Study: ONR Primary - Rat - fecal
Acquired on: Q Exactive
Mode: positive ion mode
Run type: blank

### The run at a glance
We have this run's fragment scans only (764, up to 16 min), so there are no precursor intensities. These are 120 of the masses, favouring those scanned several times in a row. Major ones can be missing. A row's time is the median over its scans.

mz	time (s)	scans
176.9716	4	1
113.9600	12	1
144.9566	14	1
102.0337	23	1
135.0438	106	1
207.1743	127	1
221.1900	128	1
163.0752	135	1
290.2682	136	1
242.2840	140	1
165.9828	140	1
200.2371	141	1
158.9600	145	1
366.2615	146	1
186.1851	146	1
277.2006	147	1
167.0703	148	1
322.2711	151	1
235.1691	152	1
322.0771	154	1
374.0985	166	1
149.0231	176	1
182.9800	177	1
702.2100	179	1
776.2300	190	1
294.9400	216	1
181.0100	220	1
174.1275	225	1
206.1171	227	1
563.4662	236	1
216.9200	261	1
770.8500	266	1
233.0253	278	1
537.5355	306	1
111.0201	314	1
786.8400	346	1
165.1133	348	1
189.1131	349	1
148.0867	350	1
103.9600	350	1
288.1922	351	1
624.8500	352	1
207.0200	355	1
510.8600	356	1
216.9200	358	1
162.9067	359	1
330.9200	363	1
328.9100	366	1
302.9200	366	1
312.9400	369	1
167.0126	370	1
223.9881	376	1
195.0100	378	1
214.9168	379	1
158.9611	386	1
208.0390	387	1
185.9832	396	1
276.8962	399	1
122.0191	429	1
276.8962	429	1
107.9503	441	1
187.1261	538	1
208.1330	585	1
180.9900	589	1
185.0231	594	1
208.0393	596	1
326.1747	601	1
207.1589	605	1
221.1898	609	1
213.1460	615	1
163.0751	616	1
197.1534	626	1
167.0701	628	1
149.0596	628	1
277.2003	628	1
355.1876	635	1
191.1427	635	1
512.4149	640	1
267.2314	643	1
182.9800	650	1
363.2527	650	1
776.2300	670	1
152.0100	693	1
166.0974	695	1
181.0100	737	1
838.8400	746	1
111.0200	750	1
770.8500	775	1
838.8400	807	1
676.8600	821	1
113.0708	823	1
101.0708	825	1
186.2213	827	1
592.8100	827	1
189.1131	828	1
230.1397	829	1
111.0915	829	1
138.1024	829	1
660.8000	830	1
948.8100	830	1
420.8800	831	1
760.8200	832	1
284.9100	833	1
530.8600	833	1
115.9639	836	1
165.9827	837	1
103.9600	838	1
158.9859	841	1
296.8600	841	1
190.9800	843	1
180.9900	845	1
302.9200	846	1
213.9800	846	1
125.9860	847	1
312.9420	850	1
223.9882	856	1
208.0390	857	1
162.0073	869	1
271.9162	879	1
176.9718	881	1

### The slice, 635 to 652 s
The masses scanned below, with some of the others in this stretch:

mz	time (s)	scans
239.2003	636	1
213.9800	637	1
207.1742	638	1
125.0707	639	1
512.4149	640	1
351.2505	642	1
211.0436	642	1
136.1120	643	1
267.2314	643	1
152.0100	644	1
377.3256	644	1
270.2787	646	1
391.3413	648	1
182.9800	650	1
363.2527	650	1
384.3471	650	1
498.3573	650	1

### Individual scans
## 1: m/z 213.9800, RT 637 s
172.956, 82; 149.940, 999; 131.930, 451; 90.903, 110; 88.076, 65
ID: Reads as inorganic or metal-containing ion.

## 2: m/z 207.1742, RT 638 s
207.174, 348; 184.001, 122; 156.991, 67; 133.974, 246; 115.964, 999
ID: Ion formula probably C14H23O+. The call may need more than this one scan. Much of the strong signal is not assigned to this ion.

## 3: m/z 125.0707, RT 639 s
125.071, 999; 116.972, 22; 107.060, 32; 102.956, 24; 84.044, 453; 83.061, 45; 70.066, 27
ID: Composition C6H9N2O+; not identified further.
Assigned peaks:
70.066: C4H8N+
83.061: C4H7N2+
84.044: C4H6NO+
107.060: C6H7N2+
125.071: precursor

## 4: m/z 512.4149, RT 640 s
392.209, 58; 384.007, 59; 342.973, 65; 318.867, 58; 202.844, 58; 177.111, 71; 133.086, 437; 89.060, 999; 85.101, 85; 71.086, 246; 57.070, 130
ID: Likely Dodecylheptaglycol, CCCCCCCCCCCCOCCOCCOCCOCCOCCOCCOCCO or a close isomer (C26H54O8, [M+NH4]+). Class: Organooxygen compounds.
Assigned peaks:
57.070: C4H9+
71.086: C5H11+
85.101: C6H13+
89.060: C4H9O2+
133.086: C6H13O3+
177.111: C8H17O4+

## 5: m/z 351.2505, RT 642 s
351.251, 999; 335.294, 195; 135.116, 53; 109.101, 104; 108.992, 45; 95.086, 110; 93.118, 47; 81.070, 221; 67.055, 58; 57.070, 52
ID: Ion formula probably C19H36NaO4+. This ion alone may not settle the call.
Assigned peaks:
57.070: C4H9+
67.055: C5H7+
81.070: C6H9+
95.086: C7H11+
109.101: C8H13+
135.116: C10H15+
351.251: precursor

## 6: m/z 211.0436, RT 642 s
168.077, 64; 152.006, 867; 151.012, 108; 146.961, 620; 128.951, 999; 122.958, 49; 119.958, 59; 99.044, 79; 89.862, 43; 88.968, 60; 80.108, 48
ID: Reads as inorganic or metal-containing ion.

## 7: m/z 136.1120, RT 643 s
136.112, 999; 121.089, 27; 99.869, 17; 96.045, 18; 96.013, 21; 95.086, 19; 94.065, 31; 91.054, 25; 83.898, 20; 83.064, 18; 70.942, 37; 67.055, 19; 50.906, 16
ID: Composition C9H14N+; not identified further.

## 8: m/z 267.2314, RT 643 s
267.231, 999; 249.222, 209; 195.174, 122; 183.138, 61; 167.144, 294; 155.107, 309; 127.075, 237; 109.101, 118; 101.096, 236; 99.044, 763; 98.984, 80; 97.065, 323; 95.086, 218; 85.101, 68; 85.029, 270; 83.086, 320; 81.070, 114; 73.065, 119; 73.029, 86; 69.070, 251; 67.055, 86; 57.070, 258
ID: Composition C17H31O2+; not identified further.
Assigned peaks:
57.070: C4H9+
67.055: C5H7+
69.070: C5H9+
73.029: C3H5O2+
73.065: C4H9O+
81.070: C6H9+
83.086: C6H11+
85.029: C4H5O2+
85.101: C6H13+
95.086: C7H11+
97.065: C6H9O+
99.044: C5H7O2+
101.096: C6H13O+
109.101: C8H13+
127.075: C7H11O2+
155.107: C9H15O2+
167.144: C11H19O+
183.138: C11H19O2+
195.174: C13H23O+
249.222: C17H29O+
267.231: precursor

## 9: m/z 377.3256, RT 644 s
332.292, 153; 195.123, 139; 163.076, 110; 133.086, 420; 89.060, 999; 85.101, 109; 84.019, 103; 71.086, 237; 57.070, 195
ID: Tentatively 2-[2-[2-(2-tridecoxyethoxy)ethoxy]ethoxy]ethanol, CCCCCCCCCCCCCOCCOCCOCCOCCO or a related isomer (C21H44O5, [M+H]+). Class: Organooxygen compounds.
Assigned peaks:
57.070: C4H9+
71.086: C5H11+
85.101: C6H13+
195.123: C8H19O5+
Possible structures for C21H44O5 [M+H]+ (probability):
2-[2-[2-(2-tridecoxyethoxy)ethoxy]ethoxy]ethanol, CCCCCCCCCCCCCOCCOCCOCCOCCO: 0.34
other: 0.66

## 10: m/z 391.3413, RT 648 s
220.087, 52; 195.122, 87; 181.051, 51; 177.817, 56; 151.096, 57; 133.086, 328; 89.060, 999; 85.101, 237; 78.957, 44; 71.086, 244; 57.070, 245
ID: Tentatively 2-[2-[2-(2-tetradecoxyethoxy)ethoxy]ethoxy]ethanol, CCCCCCCCCCCCCCOCCOCCOCCOCCO or a related isomer (C22H46O5, [M+H]+). Class: Organooxygen compounds.
Assigned peaks:
57.070: C4H9+
71.086: C5H11+
85.101: C6H13+
151.096: C6H15O4+
195.122: C8H19O5+
Possible structures for C22H46O5 [M+H]+ (probability):
2-[2-[2-(2-tetradecoxyethoxy)ethoxy]ethoxy]ethanol, CCCCCCCCCCCCCCOCCOCCOCCOCCO: 0.49
other: 0.51

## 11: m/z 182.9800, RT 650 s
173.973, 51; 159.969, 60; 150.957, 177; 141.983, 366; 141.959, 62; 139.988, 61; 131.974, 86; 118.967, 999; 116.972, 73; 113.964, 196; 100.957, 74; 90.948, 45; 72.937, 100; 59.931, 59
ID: Reads as inorganic or metal-containing ion.

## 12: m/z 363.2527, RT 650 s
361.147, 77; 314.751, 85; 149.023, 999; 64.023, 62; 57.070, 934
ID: Likely formula C22H34O4 ([M+H]+, ion C22H35O4+). Class: Benzene and substituted derivatives.
Assigned peaks:
57.070: C4H9+
149.023: C8H5O3+
Possible structures for C22H34O4 [M+H]+ (probability):
Diisoheptyl phthalate, CC(C)CCCCOC(=O)c1ccccc1C(=O)OCCCCC(C)C: 0.26
Diheptyl phthalate, CCCCCCCOC(=O)c1ccccc1C(=O)OCCCCCCC: 0.22
other: 0.52

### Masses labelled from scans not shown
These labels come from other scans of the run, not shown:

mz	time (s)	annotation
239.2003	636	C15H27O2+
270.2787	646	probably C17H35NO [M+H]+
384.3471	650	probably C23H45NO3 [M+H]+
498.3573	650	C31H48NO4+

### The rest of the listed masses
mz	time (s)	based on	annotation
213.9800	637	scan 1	probably an inorganic or metal-containing ion
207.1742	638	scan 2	tentatively C14H23O+ (the spectrum may be mixed)
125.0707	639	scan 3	C6H9N2O+
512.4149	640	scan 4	likely Dodecylheptaglycol or an isomer, C26H54O8 [M+NH4]+, usually a lab contaminant
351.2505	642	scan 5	tentatively C19H36NaO4+
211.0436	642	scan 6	probably an inorganic or metal-containing ion
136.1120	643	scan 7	probably C9H14N+
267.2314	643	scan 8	C17H31O2+
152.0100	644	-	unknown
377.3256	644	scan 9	tentatively 2-[2-[2-(2-tridecoxyethoxy)ethoxy]ethoxy]ethanol or an isomer, C21H44O5 [M+H]+, usually a lab contaminant
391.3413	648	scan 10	tentatively 2-[2-[2-(2-tetradecoxyethoxy)ethoxy]ethoxy]ethanol or an isomer, C22H46O5 [M+H]+, usually a lab contaminant
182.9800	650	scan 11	probably an inorganic or metal-containing ion
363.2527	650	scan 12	probably C22H34O4 [M+H]+